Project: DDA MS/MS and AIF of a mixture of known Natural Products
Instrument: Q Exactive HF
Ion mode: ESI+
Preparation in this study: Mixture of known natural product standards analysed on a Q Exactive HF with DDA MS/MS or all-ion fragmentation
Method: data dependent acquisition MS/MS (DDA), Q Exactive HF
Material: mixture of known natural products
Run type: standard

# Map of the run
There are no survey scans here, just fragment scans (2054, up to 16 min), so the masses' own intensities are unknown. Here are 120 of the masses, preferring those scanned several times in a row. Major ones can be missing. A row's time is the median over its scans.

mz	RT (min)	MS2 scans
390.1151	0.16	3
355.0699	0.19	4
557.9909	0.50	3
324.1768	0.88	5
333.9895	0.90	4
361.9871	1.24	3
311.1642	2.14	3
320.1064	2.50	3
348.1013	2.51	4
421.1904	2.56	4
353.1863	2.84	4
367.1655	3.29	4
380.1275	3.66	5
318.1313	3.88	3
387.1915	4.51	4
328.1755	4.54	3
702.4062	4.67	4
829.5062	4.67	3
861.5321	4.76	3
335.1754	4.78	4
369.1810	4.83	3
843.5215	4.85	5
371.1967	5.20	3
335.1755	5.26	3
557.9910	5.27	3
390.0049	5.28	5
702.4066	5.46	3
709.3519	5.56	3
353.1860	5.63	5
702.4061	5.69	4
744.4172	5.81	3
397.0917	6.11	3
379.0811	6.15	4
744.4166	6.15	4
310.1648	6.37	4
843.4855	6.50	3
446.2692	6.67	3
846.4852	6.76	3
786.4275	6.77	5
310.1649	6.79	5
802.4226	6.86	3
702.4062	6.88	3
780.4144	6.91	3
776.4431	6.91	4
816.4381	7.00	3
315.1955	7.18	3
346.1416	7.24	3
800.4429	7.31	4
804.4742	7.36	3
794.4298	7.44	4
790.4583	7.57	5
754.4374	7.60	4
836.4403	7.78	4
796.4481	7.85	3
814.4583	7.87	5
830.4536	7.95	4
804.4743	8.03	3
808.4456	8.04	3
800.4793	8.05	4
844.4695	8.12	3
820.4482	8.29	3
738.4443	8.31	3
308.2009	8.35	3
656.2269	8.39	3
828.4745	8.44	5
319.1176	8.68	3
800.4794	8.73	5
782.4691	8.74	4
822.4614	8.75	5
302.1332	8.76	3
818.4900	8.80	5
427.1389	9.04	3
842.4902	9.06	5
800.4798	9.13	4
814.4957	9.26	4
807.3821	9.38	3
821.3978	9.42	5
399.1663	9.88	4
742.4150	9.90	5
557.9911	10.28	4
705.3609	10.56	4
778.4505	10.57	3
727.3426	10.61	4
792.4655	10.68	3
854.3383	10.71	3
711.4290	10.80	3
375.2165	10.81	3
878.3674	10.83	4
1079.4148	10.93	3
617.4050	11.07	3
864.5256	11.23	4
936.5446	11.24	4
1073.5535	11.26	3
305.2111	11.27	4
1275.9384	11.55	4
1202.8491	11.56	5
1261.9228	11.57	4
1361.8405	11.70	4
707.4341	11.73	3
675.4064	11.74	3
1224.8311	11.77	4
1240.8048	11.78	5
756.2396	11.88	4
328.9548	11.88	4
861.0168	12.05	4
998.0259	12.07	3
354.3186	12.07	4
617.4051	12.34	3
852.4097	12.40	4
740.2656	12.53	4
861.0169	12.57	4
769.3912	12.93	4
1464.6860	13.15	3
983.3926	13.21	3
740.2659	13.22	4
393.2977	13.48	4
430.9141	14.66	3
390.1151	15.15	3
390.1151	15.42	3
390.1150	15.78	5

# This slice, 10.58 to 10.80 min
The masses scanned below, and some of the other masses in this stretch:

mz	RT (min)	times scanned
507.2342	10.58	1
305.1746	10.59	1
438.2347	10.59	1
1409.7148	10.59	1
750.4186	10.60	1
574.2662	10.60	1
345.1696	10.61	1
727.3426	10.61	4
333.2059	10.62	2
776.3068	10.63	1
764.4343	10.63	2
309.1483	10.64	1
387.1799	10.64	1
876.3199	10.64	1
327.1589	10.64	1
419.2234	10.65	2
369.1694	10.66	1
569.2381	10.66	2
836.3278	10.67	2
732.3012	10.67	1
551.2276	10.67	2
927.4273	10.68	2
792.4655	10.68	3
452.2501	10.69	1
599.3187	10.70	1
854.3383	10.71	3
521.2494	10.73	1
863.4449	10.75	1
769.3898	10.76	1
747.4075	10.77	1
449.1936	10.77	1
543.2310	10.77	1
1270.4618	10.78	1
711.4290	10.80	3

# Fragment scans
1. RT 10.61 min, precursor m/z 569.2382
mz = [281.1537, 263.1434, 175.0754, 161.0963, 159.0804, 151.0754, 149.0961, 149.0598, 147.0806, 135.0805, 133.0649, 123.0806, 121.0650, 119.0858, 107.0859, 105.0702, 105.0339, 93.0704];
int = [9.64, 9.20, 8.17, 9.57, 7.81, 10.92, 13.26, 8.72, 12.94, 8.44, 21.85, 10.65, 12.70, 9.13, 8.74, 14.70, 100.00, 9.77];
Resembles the [M+H]+ spectrum of Baccatin III (CC(=O)OC1=C2C(C)C(O)CC(O)(C(OC(=O)c3ccccc3)C3C4(OC(C)=O)COC4CC(O)C3(C)C1=O)C2(C)C, m/z 587.2487); the precursor differs by -H2O. Ion formula C31H37O10+. Likely change: water lost: an anhydro form, or an in-source dehydration ion of the same compound. Treat the relationship as a lead only.
Assigned peaks:
281.1537: C19H21O2+
263.1434: C19H19O+
175.0754: C11H11O2+
161.0963: C11H13O+
159.0804: C11H11O+
151.0754: C9H11O2+
149.0961: C10H13O+
149.0598: C9H9O2+
147.0806: C10H11O+
135.0805: C9H11O+
133.0649: C9H9O+
123.0806: C8H11O+
121.0650: C8H9O+
119.0858: C9H11+
107.0859: C8H11+
105.0702: C8H9+
105.0339: C7H5O+
93.0704: C7H9+

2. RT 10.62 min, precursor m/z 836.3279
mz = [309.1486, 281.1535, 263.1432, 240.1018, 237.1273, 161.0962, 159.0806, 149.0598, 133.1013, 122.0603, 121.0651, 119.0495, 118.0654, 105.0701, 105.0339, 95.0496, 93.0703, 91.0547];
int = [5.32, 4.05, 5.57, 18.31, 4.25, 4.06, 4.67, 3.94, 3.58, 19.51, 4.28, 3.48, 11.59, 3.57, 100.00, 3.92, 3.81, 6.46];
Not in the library, but it fragments like Taxol (CC(=O)OC1=C2C(C)C(OC(=O)C(O)C(NC(=O)c3ccccc3)c3ccccc3)CC(O)(C(OC(=O)c3ccccc3)C3C4(OC(C)=O)COC4CC(O)C3(C)C1=O)C2(C)C) offset by -18.0106 = -H2O. Ion formula C47H50NO13+. Most simply water lost: an anhydro form, or an in-source dehydration ion of the same compound, position undetermined. The link is tentative.
Assigned peaks:
309.1486: C20H21O3+
281.1535: C19H21O2+
263.1432: C19H19O+
240.1018: C15H14NO2+
237.1273: C17H17O+
161.0962: C11H13O+
159.0806: C11H11O+
149.0598: C9H9O2+
133.1013: C10H13+
122.0603: C7H8NO+
121.0651: C8H9O+
119.0495: C8H7O+
118.0654: C8H8N+
105.0701: C8H9+
105.0339: C7H5O+
95.0496: C6H7O+
93.0703: C7H9+
91.0547: C7H7+

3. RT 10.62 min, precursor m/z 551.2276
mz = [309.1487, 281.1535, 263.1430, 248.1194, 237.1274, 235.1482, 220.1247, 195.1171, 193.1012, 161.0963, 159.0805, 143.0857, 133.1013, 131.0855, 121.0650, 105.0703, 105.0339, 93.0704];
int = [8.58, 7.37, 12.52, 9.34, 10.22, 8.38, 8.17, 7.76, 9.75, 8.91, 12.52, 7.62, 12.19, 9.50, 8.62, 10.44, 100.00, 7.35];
The ion is C31H35O9+. Estimated probability 0.99.
Assigned peaks:
309.1487: C20H21O3+
281.1535: C19H21O2+
263.1430: C19H19O+
237.1274: C17H17O+
235.1482: C18H19+
195.1171: C15H15+
193.1012: C15H13+
161.0963: C11H13O+
159.0805: C11H11O+
143.0857: C11H11+
133.1013: C10H13+
131.0855: C10H11+
121.0650: C8H9O+
105.0703: C8H9+
105.0339: C7H5O+
93.0704: C7H9+

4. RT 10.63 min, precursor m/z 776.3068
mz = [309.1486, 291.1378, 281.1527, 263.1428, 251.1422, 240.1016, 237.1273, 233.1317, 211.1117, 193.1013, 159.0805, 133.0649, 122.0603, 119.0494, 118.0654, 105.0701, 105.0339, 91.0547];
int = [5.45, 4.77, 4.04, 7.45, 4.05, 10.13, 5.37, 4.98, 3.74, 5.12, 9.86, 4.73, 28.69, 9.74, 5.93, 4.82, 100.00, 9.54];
Ion formula probably C45H46NO11+. Estimated probability 0.74.
Assigned peaks:
309.1486: C20H21O3+
291.1378: C20H19O2+
263.1428: C19H19O+
240.1016: C15H14NO2+
237.1273: C17H17O+
193.1013: C15H13+
159.0805: C11H11O+
133.0649: C9H9O+
122.0603: C7H8NO+
119.0494: C8H7O+
118.0654: C8H8N+
105.0701: C8H9+
105.0339: C7H5O+
91.0547: C7H7+
Chance of each structure:
14% CC(=O)OC1C2=C(C)C(OC(=O)C(O)C(NC(=O)c3ccccc3)c3ccccc3)CC(O)(C(OC(=O)c3ccccc3)c3ccccc3C1OC(C)=O)C2(C)C as [M+H]+
7% C=C1C2=CC(=O)C3(C)C(O)CC4OCC4(OC(C)=O)C3C(OC(=O)c3ccccc3)C(O)(CC1OC(=O)C(O)C(NC(=O)c1ccccc1)c1ccccc1)C2(C)C as [M+H-H2O]+
79% something else

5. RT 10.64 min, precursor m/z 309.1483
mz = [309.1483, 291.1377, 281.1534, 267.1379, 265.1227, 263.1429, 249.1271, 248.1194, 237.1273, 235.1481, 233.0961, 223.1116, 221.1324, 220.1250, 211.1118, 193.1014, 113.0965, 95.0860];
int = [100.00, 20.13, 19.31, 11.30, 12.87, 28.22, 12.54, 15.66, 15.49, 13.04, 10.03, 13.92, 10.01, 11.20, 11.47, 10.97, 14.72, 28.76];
The ion is C20H21O3+. Estimated probability 1.00.
Assigned peaks:
309.1483: precursor
291.1377: C20H19O2+ loss of H2O
281.1534: C19H21O2+ loss of CO
267.1379: C18H19O2+ loss of C2H2O
265.1227: C18H17O2+ loss of C2H4O
263.1429: C19H19O+ loss of CH2O2
249.1271: C18H17O+ loss of C2H4O2
248.1194: C18H16O+•
237.1273: C17H17O+ loss of C3H4O2
235.1481: C18H19+ loss of C2H2O3
233.0961: C17H13O+ loss of C3H8O2
223.1116: C16H15O+ loss of C4H6O2
221.1324: C17H17+ loss of C3H4O3
220.1250: C17H16+•
211.1118: C15H15O+ loss of C5H6O2
193.1014: C15H13+
113.0965: C7H13O+
95.0860: C7H11+

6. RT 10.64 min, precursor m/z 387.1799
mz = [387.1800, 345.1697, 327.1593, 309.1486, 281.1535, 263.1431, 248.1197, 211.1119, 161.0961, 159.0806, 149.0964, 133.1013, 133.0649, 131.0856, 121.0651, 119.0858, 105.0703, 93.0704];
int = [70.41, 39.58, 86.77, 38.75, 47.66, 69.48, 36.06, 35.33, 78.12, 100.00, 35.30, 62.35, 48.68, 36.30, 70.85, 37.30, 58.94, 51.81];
Ion C22H27O6+, likely [M+H]+ of C22H26O6; structure open. Estimated probability 0.83.
Assigned peaks:
387.1800: precursor
345.1697: C20H25O5+ loss of C2H2O
327.1593: C20H23O4+ loss of C2H4O2
309.1486: C20H21O3+ loss of C2H6O3
281.1535: C19H21O2+
263.1431: C19H19O+
248.1197: C18H16O+•
211.1119: C15H15O+
161.0961: C11H13O+
159.0806: C11H11O+
149.0964: C10H13O+
133.1013: C10H13+
133.0649: C9H9O+
131.0856: C10H11+
121.0651: C8H9O+
119.0858: C9H11+
105.0703: C8H9+
93.0704: C7H9+

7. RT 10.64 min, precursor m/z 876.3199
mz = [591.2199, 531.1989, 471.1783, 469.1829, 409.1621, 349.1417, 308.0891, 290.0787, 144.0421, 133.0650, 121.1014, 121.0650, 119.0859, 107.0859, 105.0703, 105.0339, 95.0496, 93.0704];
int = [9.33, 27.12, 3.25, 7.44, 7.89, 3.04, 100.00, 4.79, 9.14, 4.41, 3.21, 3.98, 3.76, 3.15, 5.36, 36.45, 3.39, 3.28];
[M+Na]+ of C47H51NO14; best candidate, uncertain: Paclitaxel, CC(=O)OC1C(=O)C2(C)C(O)CC3OCC3(OC(C)=O)C2C(OC(=O)c2ccccc2)C2(O)CC(OC(=O)C(O)C(NC(=O)c3ccccc3)c3ccccc3)C(C)=C1C2(C)C. Estimated probability 0.56. Likely class: Prenol lipids.
Assigned peaks:
591.2199: C31H36NaO10+
531.1989: C29H32NaO8+
409.1621: C22H26NaO6+
308.0891: C16H15NNaO4+
290.0787: C16H13NNaO3+
144.0421: C7H7NNaO+
133.0650: C9H9O+
105.0703: C8H9+
105.0339: C7H5O+
Chance of each structure for C47H51NO14 [M+Na]+:
56% Paclitaxel, CC(=O)OC1C(=O)C2(C)C(O)CC3OCC3(OC(C)=O)C2C(OC(=O)c2ccccc2)C2(O)CC(OC(=O)C(O)C(NC(=O)c3ccccc3)c3ccccc3)C(C)=C1C2(C)C
5% CC(=O)OC1C(=O)C2(C)C(O)CC3OCC3(OC(=O)c3ccccc3)C2C(OC(C)=O)C2(O)CC(OC(=O)C(O)C(NC(=O)c3ccccc3)c3ccccc3)C(C)=C1C2(C)C
4% CC(=O)OC1C(=O)C2(C)C(O)CC(OC(C)=O)C3(CO3)C2C(OC(=O)c2ccccc2)C2(O)CC(OC(=O)C(O)C(NC(=O)c3ccccc3)c3ccccc3)C(C)=C1C2(C)C
35% something else

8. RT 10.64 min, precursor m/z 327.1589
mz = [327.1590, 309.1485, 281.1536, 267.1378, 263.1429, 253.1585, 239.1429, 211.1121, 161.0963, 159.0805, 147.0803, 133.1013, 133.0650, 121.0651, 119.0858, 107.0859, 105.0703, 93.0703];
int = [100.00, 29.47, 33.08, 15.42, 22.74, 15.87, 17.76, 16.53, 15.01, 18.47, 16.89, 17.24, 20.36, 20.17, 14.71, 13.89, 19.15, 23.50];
The ion is C20H23O4+. Estimated probability 1.00.
Assigned peaks:
327.1590: precursor
309.1485: C20H21O3+ loss of H2O
281.1536: C19H21O2+ loss of CH2O2
267.1378: C18H19O2+ loss of C2H4O2
263.1429: C19H19O+ loss of CH2O2 + H2O
253.1585: C18H21O+ loss of C2H2O3
239.1429: C17H19O+ loss of C3H4O3
211.1121: C15H15O+
161.0963: C11H13O+
159.0805: C11H11O+
147.0803: C10H11O+
133.1013: C10H13+
133.0650: C9H9O+
121.0651: C8H9O+
119.0858: C9H11+
107.0859: C8H11+
105.0703: C8H9+
93.0703: C7H9+

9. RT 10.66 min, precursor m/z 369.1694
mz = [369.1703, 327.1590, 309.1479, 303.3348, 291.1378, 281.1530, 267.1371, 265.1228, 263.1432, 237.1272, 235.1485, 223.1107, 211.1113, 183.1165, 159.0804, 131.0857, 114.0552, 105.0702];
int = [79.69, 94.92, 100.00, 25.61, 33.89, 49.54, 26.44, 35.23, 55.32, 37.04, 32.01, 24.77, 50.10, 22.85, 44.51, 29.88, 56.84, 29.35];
The ion is C22H25O5+. Estimated probability 1.00.
Assigned peaks:
369.1703: precursor
327.1590: C20H23O4+ loss of C2H2O
309.1479: C20H21O3+ loss of C2H4O2
291.1378: C20H19O2+ loss of C2H6O3
281.1530: C19H21O2+ loss of C3H4O3
265.1228: C18H17O2+
263.1432: C19H19O+
237.1272: C17H17O+
235.1485: C18H19+
211.1113: C15H15O+
183.1165: C14H15+
159.0804: C11H11O+
131.0857: C10H11+
105.0702: C8H9+

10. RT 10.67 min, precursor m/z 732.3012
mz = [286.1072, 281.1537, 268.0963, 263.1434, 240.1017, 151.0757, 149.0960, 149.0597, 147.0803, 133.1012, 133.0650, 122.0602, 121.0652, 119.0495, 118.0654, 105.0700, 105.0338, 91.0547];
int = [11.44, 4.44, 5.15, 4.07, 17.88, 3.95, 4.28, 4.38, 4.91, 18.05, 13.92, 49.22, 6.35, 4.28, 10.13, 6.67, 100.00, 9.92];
[M+H]+ of C40H45NO12; a weak lead is CC(=O)OC1C(=O)C2(C)C(O)CC3OCC3(OC(C)=O)C2C2CC3(C)C1=C(C)C(OC(=O)C(O)C(NC(=O)c1ccccc1)c1ccccc1)CC23O or something close to it. Estimated probability 0.52. Likely class: Prenol lipids.
Assigned peaks:
286.1072: C16H16NO4+
281.1537: C19H21O2+
268.0963: C16H14NO3+
263.1434: C19H19O+
240.1017: C15H14NO2+
149.0960: C10H13O+
149.0597: C9H9O2+
147.0803: C10H11O+
133.1012: C10H13+
133.0650: C9H9O+
122.0602: C7H8NO+
121.0652: C8H9O+
119.0495: C8H7O+
118.0654: C8H8N+
105.0700: C8H9+
105.0338: C7H5O+
91.0547: C7H7+

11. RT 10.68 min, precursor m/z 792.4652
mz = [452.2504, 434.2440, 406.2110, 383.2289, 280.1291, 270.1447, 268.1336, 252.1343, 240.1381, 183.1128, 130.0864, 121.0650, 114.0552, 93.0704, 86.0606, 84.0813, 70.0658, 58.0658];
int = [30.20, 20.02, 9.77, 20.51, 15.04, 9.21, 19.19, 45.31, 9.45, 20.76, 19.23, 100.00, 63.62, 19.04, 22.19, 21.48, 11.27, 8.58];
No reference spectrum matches. No confident formula. Low-mass fragments fit 130.0864 C6H12NO2+, 121.0650 C8H9O+, 114.0552 C5H8NO2+, 93.0704 C7H9+, 86.0606 C4H8NO+, 84.0813 C5H10N+. Often a marker: 84.0813 (lysine or pipecolate immonium); isomers are possible.

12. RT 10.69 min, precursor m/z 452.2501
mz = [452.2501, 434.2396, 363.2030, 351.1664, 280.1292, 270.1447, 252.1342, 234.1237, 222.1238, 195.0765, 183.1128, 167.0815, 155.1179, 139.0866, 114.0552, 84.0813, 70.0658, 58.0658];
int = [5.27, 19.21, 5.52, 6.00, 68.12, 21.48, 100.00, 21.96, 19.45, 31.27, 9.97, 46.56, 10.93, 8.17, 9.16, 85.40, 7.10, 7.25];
The ion is C21H34N5O6+. Estimated probability 0.99.
Assigned peaks:
452.2501: precursor
434.2396: C21H32N5O5+ loss of H2O
363.2030: C18H27N4O4+ loss of C3H7NO2
351.1664: C16H23N4O5+
280.1292: C13H18N3O4+
270.1447: C12H20N3O4+
252.1342: C12H18N3O3+
234.1237: C12H16N3O2+
222.1238: C11H16N3O2+
195.0765: C9H11N2O3+
183.1128: C9H15N2O2+
167.0815: C8H11N2O2+
155.1179: C8H15N2O+
139.0866: C7H11N2O+
114.0552: C5H8NO2+
84.0813: C5H10N+
70.0658: C4H8N+
58.0658: C3H8N+

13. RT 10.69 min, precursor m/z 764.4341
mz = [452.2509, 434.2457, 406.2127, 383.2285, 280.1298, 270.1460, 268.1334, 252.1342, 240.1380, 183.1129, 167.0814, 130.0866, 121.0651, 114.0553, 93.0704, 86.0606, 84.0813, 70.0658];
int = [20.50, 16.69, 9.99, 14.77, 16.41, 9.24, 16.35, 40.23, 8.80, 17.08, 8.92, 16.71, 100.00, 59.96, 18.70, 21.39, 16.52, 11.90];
Ion formula probably C40H58N7O8+. Estimated probability 0.56.
Assigned peaks:
452.2509: C21H34N5O6+
406.2127: C24H28N3O3+
383.2285: C18H31N4O5+
280.1298: C13H18N3O4+
268.1334: C17H18NO2+
252.1342: C12H18N3O3+
240.1380: C16H18NO+
183.1129: C9H15N2O2+
167.0814: C8H11N2O2+
130.0866: C6H12NO2+
121.0651: C8H9O+
114.0553: C5H8NO2+
93.0704: C7H9+
86.0606: C4H8NO+
84.0813: C5H10N+
70.0658: C4H8N+

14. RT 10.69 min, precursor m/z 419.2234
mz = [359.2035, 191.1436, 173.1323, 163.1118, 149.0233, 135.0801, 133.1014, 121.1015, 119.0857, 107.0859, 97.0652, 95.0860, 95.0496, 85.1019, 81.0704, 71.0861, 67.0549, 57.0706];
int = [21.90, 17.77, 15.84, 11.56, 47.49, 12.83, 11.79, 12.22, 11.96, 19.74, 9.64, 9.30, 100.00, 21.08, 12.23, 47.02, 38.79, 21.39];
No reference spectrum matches. No confident formula. Precursor loses C2H4O2 to 359.2035. Low-mass fragments fit 173.1323 C13H17+, 163.1118 C11H15O+, 133.1014 C10H13+, 121.1015 C9H13+, 119.0857 C9H11+, 107.0859 C8H11+, 97.0652 C6H9O+, 95.0860 C7H11+, 95.0496 C6H7O+, 81.0704 C6H9+.

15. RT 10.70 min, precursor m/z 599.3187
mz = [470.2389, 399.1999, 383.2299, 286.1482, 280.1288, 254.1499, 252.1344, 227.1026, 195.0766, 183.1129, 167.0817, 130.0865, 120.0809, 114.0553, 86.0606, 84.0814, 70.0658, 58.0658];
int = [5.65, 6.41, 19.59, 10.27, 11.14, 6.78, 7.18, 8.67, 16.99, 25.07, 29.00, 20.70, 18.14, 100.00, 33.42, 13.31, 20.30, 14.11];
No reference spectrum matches. Formula candidates: C30H43N6O7+ 0.12. Low-mass fragments fit 167.0817 C8H11N2O2+, 130.0865 C6H12NO2+, 120.0809 C8H10N+, 114.0553 C5H8NO2+, 86.0606 C4H8NO+, 84.0814 C5H10N+. Often a marker: 120.0809 (phenylalanine immonium); isomers are possible.

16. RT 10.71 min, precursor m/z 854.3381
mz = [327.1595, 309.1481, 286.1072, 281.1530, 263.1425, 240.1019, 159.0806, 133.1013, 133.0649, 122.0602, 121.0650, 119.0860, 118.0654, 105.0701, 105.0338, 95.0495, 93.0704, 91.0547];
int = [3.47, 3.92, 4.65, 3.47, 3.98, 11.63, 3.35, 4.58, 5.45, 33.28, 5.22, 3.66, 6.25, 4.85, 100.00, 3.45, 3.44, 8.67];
Elutes with scan 7, and together they fit one molecule, C47H51NO14, as [M+Na]+ there and [M+H]+ here. [M+H]+ of C47H51NO14; best candidate, uncertain: Paclitaxel, CC(=O)OC1C(=O)C2(C)C(O)CC3OCC3(OC(C)=O)C2C(OC(=O)c2ccccc2)C2(O)CC(OC(=O)C(O)C(NC(=O)c3ccccc3)c3ccccc3)C(C)=C1C2(C)C. Estimated probability 0.53. Likely class: Prenol lipids.
Assigned peaks:
286.1072: C16H16NO4+
240.1019: C15H14NO2+
133.1013: C10H13+
133.0649: C9H9O+
122.0602: C7H8NO+
121.0650: C8H9O+
118.0654: C8H8N+
105.0701: C8H9+
105.0338: C7H5O+
91.0547: C7H7+
Chance of each structure for C47H51NO14 [M+H]+:
53% Paclitaxel, CC(=O)OC1C(=O)C2(C)C(O)CC3OCC3(OC(C)=O)C2C(OC(=O)c2ccccc2)C2(O)CC(OC(=O)C(O)C(NC(=O)c3ccccc3)c3ccccc3)C(C)=C1C2(C)C
5% CC(=O)OC1C(=O)C2(C)C(O)CC3OCC3(OC(=O)c3ccccc3)C2C(OC(C)=O)C2(O)CC(OC(=O)C(O)C(NC(=O)c3ccccc3)c3ccccc3)C(C)=C1C2(C)C
42% something else

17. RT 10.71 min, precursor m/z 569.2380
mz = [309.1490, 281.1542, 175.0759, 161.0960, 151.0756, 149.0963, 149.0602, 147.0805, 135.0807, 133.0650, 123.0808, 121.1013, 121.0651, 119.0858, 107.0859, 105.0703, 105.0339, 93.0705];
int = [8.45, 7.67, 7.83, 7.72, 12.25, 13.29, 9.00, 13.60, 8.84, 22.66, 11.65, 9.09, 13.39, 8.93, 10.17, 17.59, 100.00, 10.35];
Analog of Baccatin III (CC(=O)OC1=C2C(C)C(O)CC(O)(C(OC(=O)c3ccccc3)C3C4(OC(C)=O)COC4CC(O)C3(C)C1=O)C2(C)C); mass difference -18.0106, -H2O. Ion formula C31H37O10+. Likely change: water lost: an anhydro form, or an in-source dehydration ion of the same compound. The link is tentative.
Assigned peaks:
309.1490: C20H21O3+
281.1542: C19H21O2+
175.0759: C11H11O2+
161.0960: C11H13O+
151.0756: C9H11O2+
149.0963: C10H13O+
149.0602: C9H9O2+
147.0805: C10H11O+
135.0807: C9H11O+
133.0650: C9H9O+
123.0808: C8H11O+
121.1013: C9H13+
121.0651: C8H9O+
119.0858: C9H11+
107.0859: C8H11+
105.0703: C8H9+
105.0339: C7H5O+
93.0705: C7H9+

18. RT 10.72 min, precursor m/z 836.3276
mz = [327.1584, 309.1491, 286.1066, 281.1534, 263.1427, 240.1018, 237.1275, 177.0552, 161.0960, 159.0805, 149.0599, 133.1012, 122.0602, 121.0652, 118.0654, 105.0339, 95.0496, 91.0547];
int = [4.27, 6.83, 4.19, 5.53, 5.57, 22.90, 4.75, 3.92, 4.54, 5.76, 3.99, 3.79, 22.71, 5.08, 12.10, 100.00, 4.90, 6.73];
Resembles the [M+H]+ spectrum of Taxol (CC(=O)OC1=C2C(C)C(OC(=O)C(O)C(NC(=O)c3ccccc3)c3ccccc3)CC(O)(C(OC(=O)c3ccccc3)C3C4(OC(C)=O)COC4CC(O)C3(C)C1=O)C2(C)C, m/z 854.3382); the precursor differs by -H2O. Ion formula C47H50NO13+. Likely change: water lost: an anhydro form, or an in-source dehydration ion of the same compound. The link is tentative.
Assigned peaks:
309.1491: C20H21O3+
281.1534: C19H21O2+
263.1427: C19H19O+
240.1018: C15H14NO2+
237.1275: C17H17O+
177.0552: C10H9O3+
161.0960: C11H13O+
159.0805: C11H11O+
149.0599: C9H9O2+
133.1012: C10H13+
122.0602: C7H8NO+
121.0652: C8H9O+
118.0654: C8H8N+
105.0339: C7H5O+
95.0496: C6H7O+
91.0547: C7H7+

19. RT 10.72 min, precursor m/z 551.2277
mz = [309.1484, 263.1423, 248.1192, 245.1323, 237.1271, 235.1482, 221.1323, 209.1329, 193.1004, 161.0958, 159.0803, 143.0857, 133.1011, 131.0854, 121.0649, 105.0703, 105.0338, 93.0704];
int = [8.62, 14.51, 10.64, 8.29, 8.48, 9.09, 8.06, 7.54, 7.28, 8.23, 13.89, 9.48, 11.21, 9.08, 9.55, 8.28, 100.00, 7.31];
The ion is C31H35O9+. Estimated probability 0.99.
Assigned peaks:
309.1484: C20H21O3+
248.1192: C18H16O+•
245.1323: C19H17+
237.1271: C17H17O+
235.1482: C18H19+
221.1323: C17H17+
209.1329: C16H17+
161.0958: C11H13O+
159.0803: C11H11O+
143.0857: C11H11+
133.1011: C10H13+
131.0854: C10H11+
121.0649: C8H9O+
105.0703: C8H9+
105.0338: C7H5O+
93.0704: C7H9+

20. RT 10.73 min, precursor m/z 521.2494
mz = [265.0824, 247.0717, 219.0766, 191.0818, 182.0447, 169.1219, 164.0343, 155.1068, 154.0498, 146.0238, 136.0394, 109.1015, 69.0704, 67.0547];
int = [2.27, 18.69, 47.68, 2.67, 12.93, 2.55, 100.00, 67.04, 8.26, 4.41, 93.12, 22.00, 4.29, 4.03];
[M+H]+, C26H36N2O9, CCCCC1C(=O)OC(C)C(NC(=O)c2cccc(NC=O)c2O)C(=O)OC(C)C1OC(=O)CC(C)C, Antimycin A3 [level 2]. (Benzenoids > Benzene and substituted derivatives).
Assigned peaks:
265.0824: C12H13N2O5+
247.0717: C12H11N2O4+
219.0766: C11H11N2O3+
182.0447: C8H8NO4+
164.0343: C8H6NO3+
155.1068: C9H15O2+
154.0498: C7H8NO3+
136.0394: C7H6NO2+
109.1015: C8H13+
67.0547: C5H7+

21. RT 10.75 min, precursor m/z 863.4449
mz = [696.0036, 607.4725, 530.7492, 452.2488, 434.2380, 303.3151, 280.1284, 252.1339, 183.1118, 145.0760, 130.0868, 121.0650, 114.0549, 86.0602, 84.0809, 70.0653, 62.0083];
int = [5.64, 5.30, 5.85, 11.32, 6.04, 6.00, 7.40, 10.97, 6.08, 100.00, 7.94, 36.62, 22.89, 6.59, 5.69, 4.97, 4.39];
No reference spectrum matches. No confident formula. Low-mass fragments fit 145.0760 C9H9N2+, 130.0868 C6H12NO2+, 121.0650 C8H9O+, 114.0549 C5H8NO2+, 86.0602 C4H8NO+, 84.0809 C5H10N+.

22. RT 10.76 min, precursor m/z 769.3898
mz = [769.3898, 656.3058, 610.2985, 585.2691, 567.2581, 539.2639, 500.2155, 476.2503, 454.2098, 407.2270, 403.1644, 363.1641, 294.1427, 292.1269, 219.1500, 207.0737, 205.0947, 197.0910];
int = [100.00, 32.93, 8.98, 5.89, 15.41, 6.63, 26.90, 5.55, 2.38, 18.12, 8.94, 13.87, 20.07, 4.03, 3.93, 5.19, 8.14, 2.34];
Ion C40H54N6NaO8+, likely [M+Na]+ of C40H54N6O8; structure open. This ion alone may not settle the call. Estimated probability 0.72.
Assigned peaks:
769.3898: precursor
656.3058: C34H43N5NaO7+
610.2985: C30H43N4NaO8+•
476.2503: C23H34N5O6+
407.2270: C18H32N4NaO5+
363.1641: C15H24N4NaO5+
294.1427: C12H21N3NaO4+
292.1269: C12H19N3NaO4+
219.1500: C13H19N2O+
207.0737: C8H12N2NaO3+
205.0947: C9H14N2NaO2+

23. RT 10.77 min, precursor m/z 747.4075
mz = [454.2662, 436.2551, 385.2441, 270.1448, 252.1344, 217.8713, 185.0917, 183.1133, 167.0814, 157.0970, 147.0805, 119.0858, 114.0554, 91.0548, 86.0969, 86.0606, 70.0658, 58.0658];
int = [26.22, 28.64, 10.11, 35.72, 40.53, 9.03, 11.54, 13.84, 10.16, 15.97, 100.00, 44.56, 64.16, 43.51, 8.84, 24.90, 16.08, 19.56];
Elutes with scan 22, and the two masses fit one molecule, C40H54N6O8, as [M+Na]+ there and [M+H]+ here. The ion is then C40H55N6O8+.
Assigned peaks:
454.2662: C21H36N5O6+
436.2551: C21H34N5O5+
385.2441: C18H33N4O5+
270.1448: C12H20N3O4+
252.1344: C12H18N3O3+
185.0917: C8H13N2O3+
183.1133: C9H15N2O2+
167.0814: C8H11N2O2+
157.0970: C7H13N2O2+
147.0805: C10H11O+
119.0858: C9H11+
114.0554: C5H8NO2+
91.0548: C7H7+
86.0969: C5H12N+
86.0606: C4H8NO+
70.0658: C4H8N+
58.0658: C3H8N+

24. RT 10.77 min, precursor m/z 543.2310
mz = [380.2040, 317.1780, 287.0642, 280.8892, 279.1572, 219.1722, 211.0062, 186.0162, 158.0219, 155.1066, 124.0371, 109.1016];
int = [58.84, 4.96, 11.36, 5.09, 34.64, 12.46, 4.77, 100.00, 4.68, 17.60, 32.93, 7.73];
Elutes with scan 20, and the two masses fit one molecule, C26H36N2O9, as [M+H]+ there and [M+Na]+ here. [M+Na]+ of C26H36N2O9: Antimycin A3, CCCCC1C(=O)OC(C)C(NC(=O)c2cccc(NC=O)c2O)C(=O)OC(C)C1OC(=O)CC(C)C, or an isomer much like it. Estimated probability 0.96. Likely class: Benzene and substituted derivatives.
Assigned peaks:
380.2040: C18H31NNaO6+
287.0642: C12H12N2NaO5+
279.1572: C14H24NaO4+
219.1722: C13H24NaO+
186.0162: C8H5NNaO3+
158.0219: C7H5NNaO2+
155.1066: C9H15O2+
124.0371: C4H7NNaO2+
109.1016: C8H13+
Chance of each structure for C26H36N2O9 [M+Na]+:
38% Antimycin A3, CCCCC1C(=O)OC(C)C(NC(=O)c2cccc(NC=O)c2O)C(=O)OC(C)C1OC(=O)CC(C)C
6% Antimycin A3a 2'R-epimer, CCCCC1C(=O)OC(C)C(NC(=O)c2cccc(NC=O)c2O)C(=O)OC(C)C1OC(=O)C(C)CC
6% CCCCOC1C(C)OC(=O)C(NC(=O)c2cccc(NC=O)c2O)C(C)OC(=O)C1CCC1COC1
4% CCCCC1C(=O)OC(C)C(NC(=O)c2ccc(NC=O)c(O)c2)C(=O)OC(C)C1OC(=O)C(C)(C)C
46% something else

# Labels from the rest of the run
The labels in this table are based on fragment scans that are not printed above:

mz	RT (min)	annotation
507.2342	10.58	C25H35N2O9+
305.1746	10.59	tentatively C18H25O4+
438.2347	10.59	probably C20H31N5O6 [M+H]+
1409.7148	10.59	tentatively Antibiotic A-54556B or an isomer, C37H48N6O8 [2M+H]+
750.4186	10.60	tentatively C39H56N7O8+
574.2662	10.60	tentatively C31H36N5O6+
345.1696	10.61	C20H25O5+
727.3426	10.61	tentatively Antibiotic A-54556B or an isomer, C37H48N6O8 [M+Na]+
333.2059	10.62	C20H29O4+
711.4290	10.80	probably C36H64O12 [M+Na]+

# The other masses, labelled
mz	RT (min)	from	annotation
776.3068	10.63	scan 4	tentatively C45H46NO11+
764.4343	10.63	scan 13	tentatively C40H58N7O8+
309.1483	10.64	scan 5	C20H21O3+
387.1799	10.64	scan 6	probably C22H26O6 [M+H]+
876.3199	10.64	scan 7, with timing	probably [M+Na]+ of the molecule that gives 854.3383 (tentatively Paclitaxel)
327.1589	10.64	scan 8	C20H23O4+
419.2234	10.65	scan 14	unknown
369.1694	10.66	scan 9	C22H25O5+
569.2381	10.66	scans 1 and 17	C31H37O10+
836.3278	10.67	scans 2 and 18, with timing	probably [M+H-H2O]+ of the molecule that gives 854.3383 (tentatively Paclitaxel)
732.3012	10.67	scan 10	tentatively CC(=O)OC1C(=O)C2(C)C(O)CC3OCC3(OC(C)=O)C2C2CC3(C)C1=C(C)C(OC(=O)C(O)C(NC(=O)c1ccccc1)c1ccccc1)CC23O or an isomer, C40H45NO12 [M+H]+
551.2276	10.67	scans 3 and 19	C31H35O9+
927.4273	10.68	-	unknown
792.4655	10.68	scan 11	unknown
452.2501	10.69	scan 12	C21H34N5O6+
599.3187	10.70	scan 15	unknown
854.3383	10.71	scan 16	tentatively Paclitaxel, C47H51NO14 [M+H]+
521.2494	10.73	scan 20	putatively Antimycin A3, C26H36N2O9 [M+H]+
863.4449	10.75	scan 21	unknown
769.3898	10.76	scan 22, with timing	probably [M+Na]+ of the molecule that gives 747.4075 (C40H54N6O8)
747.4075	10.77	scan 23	probably C40H54N6O8 [M+H]+
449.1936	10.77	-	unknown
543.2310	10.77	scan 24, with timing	probably [M+Na]+ of the molecule that gives 521.2494 (putatively Antimycin A3)
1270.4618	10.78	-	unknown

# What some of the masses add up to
- At 10.71 min, 3 masses probably come from one molecule, tentatively Paclitaxel (C47H51NO14): 854.3383 [M+H]+, 876.3199 [M+Na]+ and 836.3278 [M+H-H2O]+.
- At 10.73 min, 2 masses probably come from one molecule, putatively Antimycin A3 (C26H36N2O9): 521.2494 [M+H]+ and 543.2310 [M+Na]+.
- At 10.77 min, 2 masses probably come from one molecule, C40H54N6O8: 747.4075 [M+H]+ and 769.3898 [M+Na]+.